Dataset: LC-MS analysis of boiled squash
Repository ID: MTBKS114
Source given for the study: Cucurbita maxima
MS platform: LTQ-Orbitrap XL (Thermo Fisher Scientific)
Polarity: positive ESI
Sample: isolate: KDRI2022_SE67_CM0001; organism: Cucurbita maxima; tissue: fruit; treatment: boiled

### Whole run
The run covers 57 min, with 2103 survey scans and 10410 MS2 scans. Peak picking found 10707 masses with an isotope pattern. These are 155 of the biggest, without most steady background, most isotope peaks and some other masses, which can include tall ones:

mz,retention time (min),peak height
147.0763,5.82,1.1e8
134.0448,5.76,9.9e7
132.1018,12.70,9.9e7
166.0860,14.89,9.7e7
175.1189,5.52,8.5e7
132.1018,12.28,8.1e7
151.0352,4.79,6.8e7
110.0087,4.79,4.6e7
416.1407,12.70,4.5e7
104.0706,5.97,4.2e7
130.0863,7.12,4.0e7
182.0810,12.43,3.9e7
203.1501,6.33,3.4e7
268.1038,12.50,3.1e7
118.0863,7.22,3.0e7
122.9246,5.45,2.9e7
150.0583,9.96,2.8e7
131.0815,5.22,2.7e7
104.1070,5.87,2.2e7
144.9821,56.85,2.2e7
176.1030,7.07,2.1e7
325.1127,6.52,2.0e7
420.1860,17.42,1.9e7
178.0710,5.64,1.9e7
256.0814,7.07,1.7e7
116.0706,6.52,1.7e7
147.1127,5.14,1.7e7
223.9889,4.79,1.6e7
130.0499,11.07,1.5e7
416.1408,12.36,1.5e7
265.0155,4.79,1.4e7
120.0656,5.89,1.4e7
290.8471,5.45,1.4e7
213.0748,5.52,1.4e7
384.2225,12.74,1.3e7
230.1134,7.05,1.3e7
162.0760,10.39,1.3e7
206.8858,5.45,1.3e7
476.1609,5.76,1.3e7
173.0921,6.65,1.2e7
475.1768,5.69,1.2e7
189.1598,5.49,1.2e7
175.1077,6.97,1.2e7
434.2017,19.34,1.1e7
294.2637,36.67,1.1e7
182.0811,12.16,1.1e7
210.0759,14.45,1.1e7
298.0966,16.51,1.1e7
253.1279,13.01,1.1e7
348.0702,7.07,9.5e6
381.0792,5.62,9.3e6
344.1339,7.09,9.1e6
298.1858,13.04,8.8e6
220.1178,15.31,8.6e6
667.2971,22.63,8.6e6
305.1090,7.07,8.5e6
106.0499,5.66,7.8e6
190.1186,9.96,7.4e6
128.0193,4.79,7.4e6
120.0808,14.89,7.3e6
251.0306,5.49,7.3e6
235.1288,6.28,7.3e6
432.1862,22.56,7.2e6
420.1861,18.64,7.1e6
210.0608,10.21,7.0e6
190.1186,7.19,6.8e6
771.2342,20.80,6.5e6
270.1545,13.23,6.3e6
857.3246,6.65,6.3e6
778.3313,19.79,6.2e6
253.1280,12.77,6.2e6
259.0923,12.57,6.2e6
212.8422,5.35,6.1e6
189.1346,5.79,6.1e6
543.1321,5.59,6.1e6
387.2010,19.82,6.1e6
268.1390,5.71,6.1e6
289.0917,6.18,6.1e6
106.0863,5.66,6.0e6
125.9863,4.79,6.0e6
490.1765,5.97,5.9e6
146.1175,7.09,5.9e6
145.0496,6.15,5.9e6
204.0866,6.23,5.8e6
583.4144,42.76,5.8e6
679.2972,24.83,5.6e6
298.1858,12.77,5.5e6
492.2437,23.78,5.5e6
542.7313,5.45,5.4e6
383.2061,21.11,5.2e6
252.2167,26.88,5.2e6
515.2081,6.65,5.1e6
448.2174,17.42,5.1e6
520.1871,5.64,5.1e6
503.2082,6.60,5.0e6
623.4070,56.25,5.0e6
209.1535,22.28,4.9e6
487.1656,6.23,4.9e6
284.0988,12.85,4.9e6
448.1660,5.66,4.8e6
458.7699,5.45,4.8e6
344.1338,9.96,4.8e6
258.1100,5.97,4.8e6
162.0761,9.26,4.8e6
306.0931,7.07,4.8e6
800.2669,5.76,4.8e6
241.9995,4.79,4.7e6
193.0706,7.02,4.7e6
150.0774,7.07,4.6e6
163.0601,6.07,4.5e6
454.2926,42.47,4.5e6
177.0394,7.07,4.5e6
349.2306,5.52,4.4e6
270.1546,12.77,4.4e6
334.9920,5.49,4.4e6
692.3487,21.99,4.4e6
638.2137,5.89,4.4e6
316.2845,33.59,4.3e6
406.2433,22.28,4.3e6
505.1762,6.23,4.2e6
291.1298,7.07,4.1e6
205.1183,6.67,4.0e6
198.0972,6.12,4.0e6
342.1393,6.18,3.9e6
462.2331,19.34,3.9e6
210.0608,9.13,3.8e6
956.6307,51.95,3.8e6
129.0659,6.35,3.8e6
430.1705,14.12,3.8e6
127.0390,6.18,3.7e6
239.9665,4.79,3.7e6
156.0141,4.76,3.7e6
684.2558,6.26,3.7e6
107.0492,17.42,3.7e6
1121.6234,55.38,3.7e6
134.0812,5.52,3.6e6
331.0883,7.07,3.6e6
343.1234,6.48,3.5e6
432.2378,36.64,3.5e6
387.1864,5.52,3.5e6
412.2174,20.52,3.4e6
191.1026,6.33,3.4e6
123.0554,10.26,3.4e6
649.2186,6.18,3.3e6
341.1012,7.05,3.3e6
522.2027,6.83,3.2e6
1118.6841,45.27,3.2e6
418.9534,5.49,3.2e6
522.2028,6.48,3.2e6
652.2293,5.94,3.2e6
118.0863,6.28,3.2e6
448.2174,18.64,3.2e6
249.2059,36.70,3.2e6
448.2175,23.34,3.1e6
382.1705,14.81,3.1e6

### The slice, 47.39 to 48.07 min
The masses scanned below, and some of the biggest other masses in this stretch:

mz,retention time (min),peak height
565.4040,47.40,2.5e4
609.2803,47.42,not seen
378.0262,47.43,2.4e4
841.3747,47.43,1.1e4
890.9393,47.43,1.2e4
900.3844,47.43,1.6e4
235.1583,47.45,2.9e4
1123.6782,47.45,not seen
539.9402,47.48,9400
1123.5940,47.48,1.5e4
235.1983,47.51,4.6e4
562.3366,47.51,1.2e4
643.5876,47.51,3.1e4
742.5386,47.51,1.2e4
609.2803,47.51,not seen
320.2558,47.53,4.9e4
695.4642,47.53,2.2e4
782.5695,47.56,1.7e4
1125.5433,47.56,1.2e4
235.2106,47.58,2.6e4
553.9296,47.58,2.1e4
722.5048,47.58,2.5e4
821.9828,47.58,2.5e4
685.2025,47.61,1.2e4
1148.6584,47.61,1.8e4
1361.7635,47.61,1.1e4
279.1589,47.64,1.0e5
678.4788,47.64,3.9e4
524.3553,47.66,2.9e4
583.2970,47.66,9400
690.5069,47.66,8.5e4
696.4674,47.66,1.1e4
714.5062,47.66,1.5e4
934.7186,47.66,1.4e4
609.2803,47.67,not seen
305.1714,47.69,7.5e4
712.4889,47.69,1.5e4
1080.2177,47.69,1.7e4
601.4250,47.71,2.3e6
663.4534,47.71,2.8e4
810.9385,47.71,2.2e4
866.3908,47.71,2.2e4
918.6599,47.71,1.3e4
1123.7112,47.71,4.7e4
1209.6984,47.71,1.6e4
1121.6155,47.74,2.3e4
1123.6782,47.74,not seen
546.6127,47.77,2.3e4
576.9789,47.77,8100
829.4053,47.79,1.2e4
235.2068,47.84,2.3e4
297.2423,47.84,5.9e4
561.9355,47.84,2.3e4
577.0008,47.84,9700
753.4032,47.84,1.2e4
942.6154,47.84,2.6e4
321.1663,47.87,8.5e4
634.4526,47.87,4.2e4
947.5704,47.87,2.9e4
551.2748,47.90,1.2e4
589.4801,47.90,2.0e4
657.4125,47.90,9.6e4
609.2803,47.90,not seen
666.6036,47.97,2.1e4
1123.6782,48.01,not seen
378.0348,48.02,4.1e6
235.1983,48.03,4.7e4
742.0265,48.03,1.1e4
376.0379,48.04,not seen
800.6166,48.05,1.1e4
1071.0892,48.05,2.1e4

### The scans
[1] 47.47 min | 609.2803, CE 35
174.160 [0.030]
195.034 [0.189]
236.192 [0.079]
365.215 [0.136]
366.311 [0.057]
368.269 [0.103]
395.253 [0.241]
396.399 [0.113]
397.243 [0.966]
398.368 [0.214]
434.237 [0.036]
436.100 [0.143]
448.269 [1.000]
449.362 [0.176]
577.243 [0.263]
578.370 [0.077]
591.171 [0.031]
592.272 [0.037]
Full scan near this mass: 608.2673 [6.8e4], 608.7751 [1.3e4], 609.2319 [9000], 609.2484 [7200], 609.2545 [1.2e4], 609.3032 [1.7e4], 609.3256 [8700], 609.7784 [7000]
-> Tentative composition C33H41N2O9+. A better scan would help confirm this.

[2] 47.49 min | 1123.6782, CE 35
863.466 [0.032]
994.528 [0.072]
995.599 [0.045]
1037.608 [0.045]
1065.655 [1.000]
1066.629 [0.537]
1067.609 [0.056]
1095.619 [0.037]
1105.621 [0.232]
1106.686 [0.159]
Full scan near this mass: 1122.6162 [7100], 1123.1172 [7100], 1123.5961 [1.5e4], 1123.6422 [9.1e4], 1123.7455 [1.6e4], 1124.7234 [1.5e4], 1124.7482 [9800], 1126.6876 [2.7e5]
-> Tentative composition C60H92N8NaO11+. A better scan would help confirm this.

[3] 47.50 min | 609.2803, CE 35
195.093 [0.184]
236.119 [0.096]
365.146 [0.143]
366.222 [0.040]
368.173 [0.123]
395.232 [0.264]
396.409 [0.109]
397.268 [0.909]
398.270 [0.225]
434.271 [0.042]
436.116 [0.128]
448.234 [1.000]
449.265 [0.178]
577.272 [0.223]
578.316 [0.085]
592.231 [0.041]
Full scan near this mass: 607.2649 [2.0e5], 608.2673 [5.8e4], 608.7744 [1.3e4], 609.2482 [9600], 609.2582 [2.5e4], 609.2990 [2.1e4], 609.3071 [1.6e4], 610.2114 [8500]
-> Tentatively Reserpine, COC(=O)C1C2CC3c4[nH]c5cc(OC)ccc5c4CCN3CC2CC(OC(=O)c2cc(OC)c(OC)c(OC)c2)C1OC (C33H40N2O9, [M+H]+). A better scan would help confirm this.
Peak assignments: 448.234: C24H34NO7+ | 434.271: C28H36NO3+ | 395.232: C24H31N2O3+ | 366.222: C27H28N+ | 195.093: C13H11N2+
Ranked candidates for C33H40N2O9 [M+H]+: 50% Reserpine, COC(=O)C1C2CC3c4[nH]c5cc(OC)ccc5c4CCN3CC2CC(OC(=O)c2cc(OC)c(OC)c(OC)c2)C1OC | 21% Methoserpidine, COC(=O)C1C2CC3c4[nH]c5ccc(OC)cc5c4CCN3CC2CC(OC(=O)c2cc(OC)c(OC)c(OC)c2)C1OC | 29% something else

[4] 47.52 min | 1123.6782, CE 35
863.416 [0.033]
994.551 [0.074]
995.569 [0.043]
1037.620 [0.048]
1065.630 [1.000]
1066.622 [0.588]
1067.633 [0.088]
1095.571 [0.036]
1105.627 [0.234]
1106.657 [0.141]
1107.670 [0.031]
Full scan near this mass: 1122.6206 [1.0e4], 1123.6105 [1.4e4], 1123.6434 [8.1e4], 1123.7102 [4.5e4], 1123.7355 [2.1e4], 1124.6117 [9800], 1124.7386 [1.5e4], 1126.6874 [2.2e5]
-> [M+Na]+ of C60H92N8O11; a weak lead is Aureobasidin A, CCC(C)C1NC(=O)C2CCCN2C(=O)C(Cc2ccccc2)N(C)C(=O)C(Cc2ccccc2)NC(=O)C(C(C)C)N(C)C(=O)C(C(C)CC)OC(=O)C(C(C)(C)O)N(C)C(=O)C(CC(C)C)NC(=O)C(C(C)C)N(C)C1=O or something close to it.
Peak assignments: 1106.657: C60H89N7NaO11+ (NH3 lost) | 1066.622: C57H85N7NaO11+ (C3H7N lost) | 994.551: C54H77N5NaO11+
Ranked candidates for C60H92N8O11 [M+Na]+: 11% Aureobasidin A, CCC(C)C1NC(=O)C2CCCN2C(=O)C(Cc2ccccc2)N(C)C(=O)C(Cc2ccccc2)NC(=O)C(C(C)C)N(C)C(=O)C(C(C)CC)OC(=O)C(C(C)(C)O)N(C)C(=O)C(CC(C)C)NC(=O)C(C(C)C)N(C)C1=O | 89% something else

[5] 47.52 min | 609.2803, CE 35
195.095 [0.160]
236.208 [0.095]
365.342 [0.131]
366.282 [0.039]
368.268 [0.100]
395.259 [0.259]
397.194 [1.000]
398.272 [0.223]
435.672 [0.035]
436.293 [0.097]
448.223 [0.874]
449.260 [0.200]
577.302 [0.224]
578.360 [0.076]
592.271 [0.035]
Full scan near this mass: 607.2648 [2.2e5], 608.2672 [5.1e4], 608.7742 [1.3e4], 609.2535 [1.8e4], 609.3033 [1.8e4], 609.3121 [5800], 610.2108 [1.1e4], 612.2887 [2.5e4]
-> [M+H]+ of C33H40N2O9; a weak lead is Reserpine, COC(=O)C1C2CC3c4[nH]c5cc(OC)ccc5c4CCN3CC2CC(OC(=O)c2cc(OC)c(OC)c(OC)c2)C1OC or something close to it. A better scan would help confirm this.
Peak assignments: 395.259: C26H35O3+
Ranked candidates for C33H40N2O9 [M+H]+: 45% Reserpine, COC(=O)C1C2CC3c4[nH]c5cc(OC)ccc5c4CCN3CC2CC(OC(=O)c2cc(OC)c(OC)c(OC)c2)C1OC | 11% Methoserpidine, COC(=O)C1C2CC3c4[nH]c5ccc(OC)cc5c4CCN3CC2CC(OC(=O)c2cc(OC)c(OC)c(OC)c2)C1OC | 3% COC(=O)C1C2CC3c4[nH]c5cc(CO)ccc5c4CCN3CC2CC(OC(=O)c2cc(OC)c(OC)c(OC)c2)C1OC | 41% something else

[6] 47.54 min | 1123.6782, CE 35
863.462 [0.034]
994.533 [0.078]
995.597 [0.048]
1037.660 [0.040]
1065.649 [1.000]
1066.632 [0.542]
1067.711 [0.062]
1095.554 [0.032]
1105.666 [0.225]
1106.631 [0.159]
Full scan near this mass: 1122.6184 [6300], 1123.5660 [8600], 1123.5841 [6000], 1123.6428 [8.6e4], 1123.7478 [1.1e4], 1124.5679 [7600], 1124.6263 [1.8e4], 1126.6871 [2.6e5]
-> Tentative composition C60H92N8NaO11+.

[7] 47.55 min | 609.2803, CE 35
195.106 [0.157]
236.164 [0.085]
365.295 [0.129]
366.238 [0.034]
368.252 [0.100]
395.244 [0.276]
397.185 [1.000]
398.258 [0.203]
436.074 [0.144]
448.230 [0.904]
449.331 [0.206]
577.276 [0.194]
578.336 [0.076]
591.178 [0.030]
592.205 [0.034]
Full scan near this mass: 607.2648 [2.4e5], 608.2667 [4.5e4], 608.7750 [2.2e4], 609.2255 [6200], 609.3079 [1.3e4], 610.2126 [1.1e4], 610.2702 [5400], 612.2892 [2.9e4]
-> Tentatively Reserpine, COC(=O)C1C2CC3c4[nH]c5cc(OC)ccc5c4CCN3CC2CC(OC(=O)c2cc(OC)c(OC)c(OC)c2)C1OC (C33H40N2O9, [M+H]+). A better scan would help confirm this.
Peak assignments: 397.185: C20H29O8+ | 365.295: C25H37N2+ | 236.164: C14H22NO2+
Ranked candidates for C33H40N2O9 [M+H]+: 51% Reserpine, COC(=O)C1C2CC3c4[nH]c5cc(OC)ccc5c4CCN3CC2CC(OC(=O)c2cc(OC)c(OC)c(OC)c2)C1OC | 11% Methoserpidine, COC(=O)C1C2CC3c4[nH]c5ccc(OC)cc5c4CCN3CC2CC(OC(=O)c2cc(OC)c(OC)c(OC)c2)C1OC | 3% COC(=O)C1C2CC3c4[nH]c5cc(CO)ccc5c4CCN3CC2CC(OC(=O)c2cc(OC)c(OC)c(OC)c2)C1OC | 35% something else

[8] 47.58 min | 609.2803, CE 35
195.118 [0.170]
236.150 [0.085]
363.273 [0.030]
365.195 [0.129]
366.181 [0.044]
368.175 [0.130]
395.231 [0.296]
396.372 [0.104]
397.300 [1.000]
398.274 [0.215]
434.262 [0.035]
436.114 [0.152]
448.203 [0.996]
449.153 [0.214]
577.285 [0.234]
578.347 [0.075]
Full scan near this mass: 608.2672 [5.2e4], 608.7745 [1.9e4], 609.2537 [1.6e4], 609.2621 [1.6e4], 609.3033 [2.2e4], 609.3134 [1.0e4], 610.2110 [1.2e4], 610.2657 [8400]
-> Tentative composition C33H41N2O9+. A better scan would help confirm this.
Peak assignments: 449.153: C21H25N2O9+ | 236.150: C10H22NO5+ | 195.118: C15H15+

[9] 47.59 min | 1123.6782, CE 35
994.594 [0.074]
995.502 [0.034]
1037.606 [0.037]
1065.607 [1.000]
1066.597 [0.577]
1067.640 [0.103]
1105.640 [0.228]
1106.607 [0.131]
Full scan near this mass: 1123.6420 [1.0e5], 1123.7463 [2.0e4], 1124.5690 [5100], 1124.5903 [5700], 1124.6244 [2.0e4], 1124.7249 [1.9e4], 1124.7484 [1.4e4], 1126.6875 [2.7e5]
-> [M+Na]+ of C60H92N8O11; a weak lead is Aureobasidin A, CCC(C)C1NC(=O)C2CCCN2C(=O)C(Cc2ccccc2)N(C)C(=O)C(Cc2ccccc2)NC(=O)C(C(C)C)N(C)C(=O)C(C(C)CC)OC(=O)C(C(C)(C)O)N(C)C(=O)C(CC(C)C)NC(=O)C(C(C)C)N(C)C1=O or something close to it. A better scan would help confirm this.
Peak assignments: 1065.607: C56H82N8NaO11+ (C4H10 lost)
Ranked candidates for C60H92N8O11 [M+Na]+: 14% Aureobasidin A, CCC(C)C1NC(=O)C2CCCN2C(=O)C(Cc2ccccc2)N(C)C(=O)C(Cc2ccccc2)NC(=O)C(C(C)C)N(C)C(=O)C(C(C)CC)OC(=O)C(C(C)(C)O)N(C)C(=O)C(CC(C)C)NC(=O)C(C(C)C)N(C)C1=O | 86% something else

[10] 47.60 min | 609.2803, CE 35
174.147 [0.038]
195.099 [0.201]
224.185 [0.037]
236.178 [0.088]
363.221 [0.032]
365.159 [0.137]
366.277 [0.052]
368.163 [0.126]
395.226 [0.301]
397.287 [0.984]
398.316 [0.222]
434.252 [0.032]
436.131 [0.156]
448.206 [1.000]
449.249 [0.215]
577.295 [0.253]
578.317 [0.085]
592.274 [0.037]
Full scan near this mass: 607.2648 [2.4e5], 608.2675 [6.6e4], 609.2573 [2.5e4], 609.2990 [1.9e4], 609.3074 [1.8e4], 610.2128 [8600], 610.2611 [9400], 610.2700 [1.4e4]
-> Tentatively Reserpine, COC(=O)C1C2CC3c4[nH]c5cc(OC)ccc5c4CCN3CC2CC(OC(=O)c2cc(OC)c(OC)c(OC)c2)C1OC (C33H40N2O9, [M+H]+). A better scan would help confirm this.
Peak assignments: 368.163: C25H22NO2+ | 365.159: C19H25O7+ | 195.099: C6H15N2O5+
Ranked candidates for C33H40N2O9 [M+H]+: 51% Reserpine, COC(=O)C1C2CC3c4[nH]c5cc(OC)ccc5c4CCN3CC2CC(OC(=O)c2cc(OC)c(OC)c(OC)c2)C1OC | 21% Methoserpidine, COC(=O)C1C2CC3c4[nH]c5ccc(OC)cc5c4CCN3CC2CC(OC(=O)c2cc(OC)c(OC)c(OC)c2)C1OC | 28% something else

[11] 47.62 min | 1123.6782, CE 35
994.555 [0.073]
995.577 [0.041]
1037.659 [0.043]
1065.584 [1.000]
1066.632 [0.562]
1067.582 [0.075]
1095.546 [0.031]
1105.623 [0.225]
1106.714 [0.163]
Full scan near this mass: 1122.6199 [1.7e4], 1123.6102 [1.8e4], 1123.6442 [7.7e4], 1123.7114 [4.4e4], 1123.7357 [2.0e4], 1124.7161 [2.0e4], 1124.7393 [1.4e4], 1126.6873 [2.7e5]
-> Tentative composition C60H92N8NaO11+. A better scan would help confirm this. Some main peaks are unassigned, so the spectrum may be mixed.

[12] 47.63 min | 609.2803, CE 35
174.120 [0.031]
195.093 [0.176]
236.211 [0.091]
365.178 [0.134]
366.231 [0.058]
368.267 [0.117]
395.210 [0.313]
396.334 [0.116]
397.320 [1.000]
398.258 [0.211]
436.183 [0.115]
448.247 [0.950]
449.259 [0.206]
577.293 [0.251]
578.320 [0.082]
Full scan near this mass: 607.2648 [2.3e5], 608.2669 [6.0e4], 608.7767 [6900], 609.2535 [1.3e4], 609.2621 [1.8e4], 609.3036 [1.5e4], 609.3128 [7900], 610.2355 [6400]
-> Tentative composition C33H41N2O9+. A better scan would help confirm this.
Peak assignments: 449.259: C31H33N2O+ | 448.247: C28H34NO4+ | 195.093: C13H11N2+

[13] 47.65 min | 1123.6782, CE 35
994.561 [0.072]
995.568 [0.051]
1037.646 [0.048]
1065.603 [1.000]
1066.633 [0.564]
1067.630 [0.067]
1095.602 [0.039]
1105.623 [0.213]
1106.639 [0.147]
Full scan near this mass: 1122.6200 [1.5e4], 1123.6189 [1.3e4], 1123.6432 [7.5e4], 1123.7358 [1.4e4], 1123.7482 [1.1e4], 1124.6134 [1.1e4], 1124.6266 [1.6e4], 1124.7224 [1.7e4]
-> [M+Na]+ of C60H92N8O11; a weak lead is Aureobasidin A, CCC(C)C1NC(=O)C2CCCN2C(=O)C(Cc2ccccc2)N(C)C(=O)C(Cc2ccccc2)NC(=O)C(C(C)C)N(C)C(=O)C(C(C)CC)OC(=O)C(C(C)(C)O)N(C)C(=O)C(CC(C)C)NC(=O)C(C(C)C)N(C)C1=O or something close to it. A better scan would help confirm this.
Peak assignments: 1065.603: C56H82N8NaO11+ (C4H10 lost)
Ranked candidates for C60H92N8O11 [M+Na]+: 14% Aureobasidin A, CCC(C)C1NC(=O)C2CCCN2C(=O)C(Cc2ccccc2)N(C)C(=O)C(Cc2ccccc2)NC(=O)C(C(C)C)N(C)C(=O)C(C(C)CC)OC(=O)C(C(C)(C)O)N(C)C(=O)C(CC(C)C)NC(=O)C(C(C)C)N(C)C1=O | 86% something else

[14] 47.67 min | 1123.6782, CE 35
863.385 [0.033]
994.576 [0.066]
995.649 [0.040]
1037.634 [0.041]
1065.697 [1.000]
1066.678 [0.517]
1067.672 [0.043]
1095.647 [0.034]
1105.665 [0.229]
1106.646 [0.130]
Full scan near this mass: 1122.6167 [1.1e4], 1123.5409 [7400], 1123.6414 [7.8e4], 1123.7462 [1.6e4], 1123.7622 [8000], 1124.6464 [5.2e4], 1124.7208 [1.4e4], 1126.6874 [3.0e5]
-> Tentative composition C60H92N8NaO11+. A better scan would help confirm this. Some main peaks are unassigned, so the spectrum may be mixed.

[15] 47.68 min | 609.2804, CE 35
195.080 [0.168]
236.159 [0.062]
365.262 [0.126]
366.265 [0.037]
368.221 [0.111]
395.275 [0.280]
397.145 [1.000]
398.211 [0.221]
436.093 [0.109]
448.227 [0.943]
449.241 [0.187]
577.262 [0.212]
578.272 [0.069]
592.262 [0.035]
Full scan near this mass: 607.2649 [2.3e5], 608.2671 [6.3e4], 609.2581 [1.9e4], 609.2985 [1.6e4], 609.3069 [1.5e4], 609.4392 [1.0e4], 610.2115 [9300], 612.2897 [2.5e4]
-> Tentative composition C33H41N2O9+. A better scan would help confirm this.
Peak assignments: 448.227: C31H30NO2+ | 398.211: C27H28NO2+ | 395.275: C30H35+ | 368.221: C23H30NO3+ | 195.080: C14H11O+

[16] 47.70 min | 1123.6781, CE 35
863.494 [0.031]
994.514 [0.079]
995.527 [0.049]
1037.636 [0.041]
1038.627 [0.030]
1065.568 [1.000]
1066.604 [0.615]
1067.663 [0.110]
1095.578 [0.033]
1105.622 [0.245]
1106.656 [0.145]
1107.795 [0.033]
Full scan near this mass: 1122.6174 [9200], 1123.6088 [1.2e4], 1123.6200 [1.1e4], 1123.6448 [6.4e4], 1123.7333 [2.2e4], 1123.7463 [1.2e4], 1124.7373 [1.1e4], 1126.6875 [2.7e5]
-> Tentative composition C60H92N8NaO11+. A better scan would help confirm this. Some main peaks are unassigned, so the spectrum may be mixed.

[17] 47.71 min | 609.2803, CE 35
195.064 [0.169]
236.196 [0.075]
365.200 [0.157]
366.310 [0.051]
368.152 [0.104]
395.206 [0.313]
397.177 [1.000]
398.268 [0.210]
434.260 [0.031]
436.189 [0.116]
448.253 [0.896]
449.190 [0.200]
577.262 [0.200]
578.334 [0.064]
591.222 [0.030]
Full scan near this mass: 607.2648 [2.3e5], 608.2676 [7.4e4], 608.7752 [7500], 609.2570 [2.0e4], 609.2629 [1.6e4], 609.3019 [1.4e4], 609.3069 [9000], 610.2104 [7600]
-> Tentatively Reserpine, COC(=O)C1C2CC3c4[nH]c5cc(OC)ccc5c4CCN3CC2CC(OC(=O)c2cc(OC)c(OC)c(OC)c2)C1OC (C33H40N2O9, [M+H]+).
Peak assignments: 449.190: C22H29N2O8+ | 398.268: C25H36NO3+ | 365.200: C26H25N2+ | 195.064: C10H11O4+
Ranked candidates for C33H40N2O9 [M+H]+: 56% Reserpine, COC(=O)C1C2CC3c4[nH]c5cc(OC)ccc5c4CCN3CC2CC(OC(=O)c2cc(OC)c(OC)c(OC)c2)C1OC | 44% something else

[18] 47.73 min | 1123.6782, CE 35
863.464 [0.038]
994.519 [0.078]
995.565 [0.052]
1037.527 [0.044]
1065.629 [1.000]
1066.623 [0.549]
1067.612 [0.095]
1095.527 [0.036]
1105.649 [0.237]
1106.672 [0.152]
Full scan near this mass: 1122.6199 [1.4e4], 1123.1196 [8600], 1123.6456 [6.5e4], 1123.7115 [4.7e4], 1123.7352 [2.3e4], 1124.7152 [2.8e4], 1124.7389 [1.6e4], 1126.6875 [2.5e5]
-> Tentative composition C60H92N8NaO11+.
Peak assignments: 1067.612: C56H84N8NaO11+ (C4H8 lost) | 1066.623: C57H85N7NaO11+ (C3H7N lost) | 994.519: C52H73N7NaO11+

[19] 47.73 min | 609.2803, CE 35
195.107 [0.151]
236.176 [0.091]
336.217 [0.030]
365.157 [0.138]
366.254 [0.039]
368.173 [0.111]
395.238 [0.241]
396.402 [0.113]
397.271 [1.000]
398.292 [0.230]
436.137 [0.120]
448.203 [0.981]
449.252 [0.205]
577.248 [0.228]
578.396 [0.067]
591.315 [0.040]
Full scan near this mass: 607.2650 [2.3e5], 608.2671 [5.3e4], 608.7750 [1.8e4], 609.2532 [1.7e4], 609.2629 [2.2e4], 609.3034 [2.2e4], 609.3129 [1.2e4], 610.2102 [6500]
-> Tentative composition C33H41N2O9+. A better scan would help confirm this.
Peak assignments: 436.137: C24H22NO7+

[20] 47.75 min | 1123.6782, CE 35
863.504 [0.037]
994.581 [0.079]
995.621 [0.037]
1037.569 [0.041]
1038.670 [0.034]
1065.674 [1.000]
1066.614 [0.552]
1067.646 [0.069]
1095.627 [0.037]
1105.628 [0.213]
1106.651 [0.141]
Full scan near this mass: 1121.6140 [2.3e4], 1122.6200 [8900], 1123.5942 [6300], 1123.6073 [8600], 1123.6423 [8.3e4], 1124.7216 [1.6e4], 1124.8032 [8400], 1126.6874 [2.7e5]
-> [M+Na]+ of C60H92N8O11; a weak lead is Aureobasidin A, CCC(C)C1NC(=O)C2CCCN2C(=O)C(Cc2ccccc2)N(C)C(=O)C(Cc2ccccc2)NC(=O)C(C(C)C)N(C)C(=O)C(C(C)CC)OC(=O)C(C(C)(C)O)N(C)C(=O)C(CC(C)C)NC(=O)C(C(C)C)N(C)C1=O or something close to it. A better scan would help confirm this.
Peak assignments: 1106.651: C60H89N7NaO11+ (NH3 lost) | 1066.614: C57H85N7NaO11+ (C3H7N lost) | 1037.569: C54H78N8NaO11+ (C6H14 lost)
Ranked candidates for C60H92N8O11 [M+Na]+: 14% Aureobasidin A, CCC(C)C1NC(=O)C2CCCN2C(=O)C(Cc2ccccc2)N(C)C(=O)C(Cc2ccccc2)NC(=O)C(C(C)C)N(C)C(=O)C(C(C)CC)OC(=O)C(C(C)(C)O)N(C)C(=O)C(CC(C)C)NC(=O)C(C(C)C)N(C)C1=O | 86% something else

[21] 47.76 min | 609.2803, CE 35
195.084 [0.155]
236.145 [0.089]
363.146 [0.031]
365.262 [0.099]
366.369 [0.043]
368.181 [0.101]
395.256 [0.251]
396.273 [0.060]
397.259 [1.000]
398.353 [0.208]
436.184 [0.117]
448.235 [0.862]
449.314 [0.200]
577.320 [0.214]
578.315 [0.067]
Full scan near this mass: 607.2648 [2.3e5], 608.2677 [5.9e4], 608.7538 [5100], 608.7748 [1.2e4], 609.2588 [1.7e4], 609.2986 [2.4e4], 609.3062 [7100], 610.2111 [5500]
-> Tentative composition C33H41N2O9+. A better scan would help confirm this.

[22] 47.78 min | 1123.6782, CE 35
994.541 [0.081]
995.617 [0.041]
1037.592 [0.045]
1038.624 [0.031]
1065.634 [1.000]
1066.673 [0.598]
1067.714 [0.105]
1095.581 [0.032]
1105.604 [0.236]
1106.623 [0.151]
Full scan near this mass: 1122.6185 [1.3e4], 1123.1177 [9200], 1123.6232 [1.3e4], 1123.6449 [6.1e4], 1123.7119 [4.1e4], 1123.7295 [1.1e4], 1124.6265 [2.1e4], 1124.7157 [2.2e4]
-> [M+Na]+ of C60H92N8O11; a weak lead is Aureobasidin A, CCC(C)C1NC(=O)C2CCCN2C(=O)C(Cc2ccccc2)N(C)C(=O)C(Cc2ccccc2)NC(=O)C(C(C)C)N(C)C(=O)C(C(C)CC)OC(=O)C(C(C)(C)O)N(C)C(=O)C(CC(C)C)NC(=O)C(C(C)C)N(C)C1=O or something close to it. A better scan would help confirm this.
Peak assignments: 1037.592: C56H82N6NaO11+ (C4H10N2 lost)
Ranked candidates for C60H92N8O11 [M+Na]+: 14% Aureobasidin A, CCC(C)C1NC(=O)C2CCCN2C(=O)C(Cc2ccccc2)N(C)C(=O)C(Cc2ccccc2)NC(=O)C(C(C)C)N(C)C(=O)C(C(C)CC)OC(=O)C(C(C)(C)O)N(C)C(=O)C(CC(C)C)NC(=O)C(C(C)C)N(C)C1=O | 86% something else

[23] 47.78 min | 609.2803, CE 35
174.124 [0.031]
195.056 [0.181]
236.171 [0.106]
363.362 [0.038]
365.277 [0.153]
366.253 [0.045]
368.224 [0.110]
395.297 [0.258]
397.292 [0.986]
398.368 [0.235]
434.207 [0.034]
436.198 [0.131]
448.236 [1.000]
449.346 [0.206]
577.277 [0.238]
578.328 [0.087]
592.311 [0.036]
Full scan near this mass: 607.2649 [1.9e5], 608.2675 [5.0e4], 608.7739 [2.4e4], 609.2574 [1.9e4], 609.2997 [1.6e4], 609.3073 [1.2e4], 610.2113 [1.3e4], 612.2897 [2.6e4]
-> Tentatively Reserpine, COC(=O)C1C2CC3c4[nH]c5cc(OC)ccc5c4CCN3CC2CC(OC(=O)c2cc(OC)c(OC)c(OC)c2)C1OC (C33H40N2O9, [M+H]+). A better scan would help confirm this.
Peak assignments: 436.198: C22H30NO8+ | 397.292: C30H37+ | 195.056: C12H7N2O+
Ranked candidates for C33H40N2O9 [M+H]+: 56% Reserpine, COC(=O)C1C2CC3c4[nH]c5cc(OC)ccc5c4CCN3CC2CC(OC(=O)c2cc(OC)c(OC)c(OC)c2)C1OC | 13% Methoserpidine, COC(=O)C1C2CC3c4[nH]c5ccc(OC)cc5c4CCN3CC2CC(OC(=O)c2cc(OC)c(OC)c(OC)c2)C1OC | 31% something else

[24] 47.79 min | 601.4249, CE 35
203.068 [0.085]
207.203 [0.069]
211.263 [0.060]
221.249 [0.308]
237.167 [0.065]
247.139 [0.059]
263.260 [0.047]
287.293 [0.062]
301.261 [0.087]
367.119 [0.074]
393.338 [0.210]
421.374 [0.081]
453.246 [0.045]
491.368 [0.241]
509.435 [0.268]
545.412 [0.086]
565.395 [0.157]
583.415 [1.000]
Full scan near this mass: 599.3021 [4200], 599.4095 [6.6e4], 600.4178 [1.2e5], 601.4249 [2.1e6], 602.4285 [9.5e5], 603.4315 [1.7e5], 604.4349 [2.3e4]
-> Tentative composition C40H57O4+.
Peak assignments: 583.415: C40H55O3+ (H2O lost) | 491.368: C37H47+ | 393.338: C25H45O3+ | 287.293: C18H39O2+ | 203.068: C12H11O3+

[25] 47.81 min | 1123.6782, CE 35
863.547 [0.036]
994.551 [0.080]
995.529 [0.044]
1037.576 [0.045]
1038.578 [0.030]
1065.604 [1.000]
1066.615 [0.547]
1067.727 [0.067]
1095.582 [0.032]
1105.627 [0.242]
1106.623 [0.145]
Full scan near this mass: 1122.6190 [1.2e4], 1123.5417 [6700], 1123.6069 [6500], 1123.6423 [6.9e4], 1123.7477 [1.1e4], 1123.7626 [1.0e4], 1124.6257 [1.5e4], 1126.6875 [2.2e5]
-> [M+Na]+ of C60H92N8O11; a weak lead is Aureobasidin A, CCC(C)C1NC(=O)C2CCCN2C(=O)C(Cc2ccccc2)N(C)C(=O)C(Cc2ccccc2)NC(=O)C(C(C)C)N(C)C(=O)C(C(C)CC)OC(=O)C(C(C)(C)O)N(C)C(=O)C(CC(C)C)NC(=O)C(C(C)C)N(C)C1=O or something close to it. A better scan would help confirm this.
Peak assignments: 1066.615: C57H85N7NaO11+ (C3H7N lost) | 1065.604: C56H82N8NaO11+ (C4H10 lost) | 1037.576: C54H78N8NaO11+ (C6H14 lost) | 995.529: C51H72N8NaO11+ | 994.551: C54H77N5NaO11+
Ranked candidates for C60H92N8O11 [M+Na]+: 14% Aureobasidin A, CCC(C)C1NC(=O)C2CCCN2C(=O)C(Cc2ccccc2)N(C)C(=O)C(Cc2ccccc2)NC(=O)C(C(C)C)N(C)C(=O)C(C(C)CC)OC(=O)C(C(C)(C)O)N(C)C(=O)C(CC(C)C)NC(=O)C(C(C)C)N(C)C1=O | 86% something else

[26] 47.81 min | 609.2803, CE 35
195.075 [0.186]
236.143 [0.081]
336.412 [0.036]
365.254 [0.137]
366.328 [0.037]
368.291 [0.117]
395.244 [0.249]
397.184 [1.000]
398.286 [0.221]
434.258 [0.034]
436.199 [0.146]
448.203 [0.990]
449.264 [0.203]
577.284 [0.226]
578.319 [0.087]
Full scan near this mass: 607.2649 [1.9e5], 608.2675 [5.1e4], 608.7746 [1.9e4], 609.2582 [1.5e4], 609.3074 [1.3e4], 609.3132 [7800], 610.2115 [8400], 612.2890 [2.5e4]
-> Tentatively Reserpine, COC(=O)C1C2CC3c4[nH]c5cc(OC)ccc5c4CCN3CC2CC(OC(=O)c2cc(OC)c(OC)c(OC)c2)C1OC (C33H40N2O9, [M+H]+). A better scan would help confirm this.
Peak assignments: 398.286: C29H36N+ | 395.244: C22H35O6+ | 236.143: C17H18N+ | 195.075: C9H11N2O3+
Ranked candidates for C33H40N2O9 [M+H]+: 50% Reserpine, COC(=O)C1C2CC3c4[nH]c5cc(OC)ccc5c4CCN3CC2CC(OC(=O)c2cc(OC)c(OC)c(OC)c2)C1OC | 16% Methoserpidine, COC(=O)C1C2CC3c4[nH]c5ccc(OC)cc5c4CCN3CC2CC(OC(=O)c2cc(OC)c(OC)c(OC)c2)C1OC | 3% COC(=O)C1C2CC3c4[nH]c5cc(CO)ccc5c4CCN3CC2CC(OC(=O)c2cc(OC)c(OC)c(OC)c2)C1OC | 31% something else

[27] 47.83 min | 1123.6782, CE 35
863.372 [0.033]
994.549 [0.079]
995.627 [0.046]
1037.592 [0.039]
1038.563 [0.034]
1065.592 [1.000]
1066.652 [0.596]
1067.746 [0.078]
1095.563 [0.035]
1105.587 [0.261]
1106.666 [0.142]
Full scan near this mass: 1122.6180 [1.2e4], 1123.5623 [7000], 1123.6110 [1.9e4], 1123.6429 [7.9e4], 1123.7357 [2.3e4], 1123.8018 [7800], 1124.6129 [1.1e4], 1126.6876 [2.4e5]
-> [M+Na]+ of C60H92N8O11; a weak lead is Aureobasidin A, CCC(C)C1NC(=O)C2CCCN2C(=O)C(Cc2ccccc2)N(C)C(=O)C(Cc2ccccc2)NC(=O)C(C(C)C)N(C)C(=O)C(C(C)CC)OC(=O)C(C(C)(C)O)N(C)C(=O)C(CC(C)C)NC(=O)C(C(C)C)N(C)C1=O or something close to it. A better scan would help confirm this.
Peak assignments: 1065.592: C56H82N8NaO11+ (C4H10 lost) | 994.549: C54H77N5NaO11+
Ranked candidates for C60H92N8O11 [M+Na]+: 14% Aureobasidin A, CCC(C)C1NC(=O)C2CCCN2C(=O)C(Cc2ccccc2)N(C)C(=O)C(Cc2ccccc2)NC(=O)C(C(C)C)N(C)C(=O)C(C(C)CC)OC(=O)C(C(C)(C)O)N(C)C(=O)C(CC(C)C)NC(=O)C(C(C)C)N(C)C1=O | 86% something else

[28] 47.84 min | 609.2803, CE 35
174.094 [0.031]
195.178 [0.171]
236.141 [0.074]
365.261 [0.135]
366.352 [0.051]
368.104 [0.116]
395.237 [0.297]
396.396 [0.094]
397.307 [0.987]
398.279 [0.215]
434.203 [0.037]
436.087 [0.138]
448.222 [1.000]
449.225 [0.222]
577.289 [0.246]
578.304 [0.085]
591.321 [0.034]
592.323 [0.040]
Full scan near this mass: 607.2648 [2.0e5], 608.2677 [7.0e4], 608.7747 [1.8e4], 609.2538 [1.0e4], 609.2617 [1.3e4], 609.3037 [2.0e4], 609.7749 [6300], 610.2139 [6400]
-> Tentative composition C33H41N2O9+. A better scan would help confirm this.

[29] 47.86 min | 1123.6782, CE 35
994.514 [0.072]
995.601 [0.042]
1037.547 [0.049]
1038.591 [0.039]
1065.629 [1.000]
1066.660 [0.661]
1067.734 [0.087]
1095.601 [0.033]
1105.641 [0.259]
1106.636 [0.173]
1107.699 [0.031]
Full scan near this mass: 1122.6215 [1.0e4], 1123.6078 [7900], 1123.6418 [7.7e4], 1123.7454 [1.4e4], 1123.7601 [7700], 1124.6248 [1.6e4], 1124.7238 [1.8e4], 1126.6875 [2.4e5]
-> Tentative composition C60H92N8NaO11+.

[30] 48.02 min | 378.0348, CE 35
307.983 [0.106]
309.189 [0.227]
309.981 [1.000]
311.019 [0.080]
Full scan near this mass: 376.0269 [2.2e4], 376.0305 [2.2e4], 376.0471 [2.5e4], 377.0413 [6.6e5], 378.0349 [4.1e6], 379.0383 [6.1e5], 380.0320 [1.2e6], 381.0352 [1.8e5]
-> Tentatively Prochloraz, CCCN(CCOc1c(Cl)cc(Cl)cc1Cl)C(=O)n1ccnc1 (C15H16Cl3N3O2, [M+H]+). Class: Phenol ethers. The selected precursor is its M+2 isotope peak.

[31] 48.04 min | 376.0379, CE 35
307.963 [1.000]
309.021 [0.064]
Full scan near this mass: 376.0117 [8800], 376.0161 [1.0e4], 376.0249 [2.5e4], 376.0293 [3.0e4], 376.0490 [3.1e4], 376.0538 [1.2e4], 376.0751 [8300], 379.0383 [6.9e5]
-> Tentative composition C15H17Cl3N3O2+. A better scan would help confirm this. Some main peaks are unassigned, so the spectrum may be mixed.

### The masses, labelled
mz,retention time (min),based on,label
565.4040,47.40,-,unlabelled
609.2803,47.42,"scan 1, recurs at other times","tentatively C33H41N2O9+ (not in the survey scan, so doubtful) (perhaps background, or a peak's tail)"
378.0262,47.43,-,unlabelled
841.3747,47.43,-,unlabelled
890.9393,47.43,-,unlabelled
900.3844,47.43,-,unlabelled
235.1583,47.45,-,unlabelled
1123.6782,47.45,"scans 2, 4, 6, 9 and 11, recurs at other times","tentatively Aureobasidin A or an isomer, C60H92N8O11 [M+Na]+ (not in the survey scan, so doubtful) (perhaps background, or a peak's tail)"
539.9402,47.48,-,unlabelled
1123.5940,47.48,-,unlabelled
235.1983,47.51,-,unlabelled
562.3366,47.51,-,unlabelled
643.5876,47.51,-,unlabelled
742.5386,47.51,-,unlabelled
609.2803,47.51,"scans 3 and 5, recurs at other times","tentatively Reserpine, C33H40N2O9 [M+H]+, often an added standard (not in the survey scan, so doubtful) (perhaps background, or a peak's tail)"
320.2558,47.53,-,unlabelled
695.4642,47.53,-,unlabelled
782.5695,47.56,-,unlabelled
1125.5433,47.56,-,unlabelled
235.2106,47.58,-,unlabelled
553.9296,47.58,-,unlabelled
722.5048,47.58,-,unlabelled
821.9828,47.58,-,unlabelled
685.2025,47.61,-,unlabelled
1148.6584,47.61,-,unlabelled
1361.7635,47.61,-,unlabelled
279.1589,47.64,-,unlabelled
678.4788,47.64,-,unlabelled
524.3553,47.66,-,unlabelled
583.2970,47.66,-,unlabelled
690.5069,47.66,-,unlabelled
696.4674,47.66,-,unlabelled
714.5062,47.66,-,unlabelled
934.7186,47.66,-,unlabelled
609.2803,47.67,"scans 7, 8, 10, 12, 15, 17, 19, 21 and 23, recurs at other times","tentatively Reserpine, C33H40N2O9 [M+H]+, often an added standard (not in the survey scan, so doubtful) (perhaps background, or a peak's tail)"
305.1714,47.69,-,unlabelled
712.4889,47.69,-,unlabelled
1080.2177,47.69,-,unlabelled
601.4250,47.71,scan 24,tentatively C40H57O4+
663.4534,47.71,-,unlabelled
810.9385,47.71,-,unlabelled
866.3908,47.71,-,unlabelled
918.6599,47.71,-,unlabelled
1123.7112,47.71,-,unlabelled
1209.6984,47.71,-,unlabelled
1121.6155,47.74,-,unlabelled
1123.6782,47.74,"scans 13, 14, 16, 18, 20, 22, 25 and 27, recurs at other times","tentatively Aureobasidin A or an isomer, C60H92N8O11 [M+Na]+ (not in the survey scan, so doubtful) (perhaps background, or a peak's tail)"
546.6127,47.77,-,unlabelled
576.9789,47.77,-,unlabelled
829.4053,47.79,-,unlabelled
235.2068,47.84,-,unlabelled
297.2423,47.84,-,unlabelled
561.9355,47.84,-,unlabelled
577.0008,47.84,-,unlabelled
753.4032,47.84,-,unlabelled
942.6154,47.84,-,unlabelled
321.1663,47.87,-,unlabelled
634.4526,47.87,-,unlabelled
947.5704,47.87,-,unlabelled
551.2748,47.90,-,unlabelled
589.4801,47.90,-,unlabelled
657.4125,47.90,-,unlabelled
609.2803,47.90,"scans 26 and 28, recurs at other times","tentatively Reserpine, C33H40N2O9 [M+H]+, often an added standard (not in the survey scan, so doubtful) (perhaps background, or a peak's tail)"
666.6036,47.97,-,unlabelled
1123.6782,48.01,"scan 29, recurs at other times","tentatively C60H92N8NaO11+ (not in the survey scan, so doubtful) (perhaps background, or a peak's tail)"
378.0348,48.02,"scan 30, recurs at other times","perhaps an isotope peak of C15H17Cl3N3O2+ (perhaps background, or a peak's tail)"
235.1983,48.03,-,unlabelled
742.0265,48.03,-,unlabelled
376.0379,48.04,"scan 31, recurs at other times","tentatively C15H17Cl3N3O2+ (the spectrum may be mixed) (not in the survey scan, so doubtful) (perhaps background, or a peak's tail)"
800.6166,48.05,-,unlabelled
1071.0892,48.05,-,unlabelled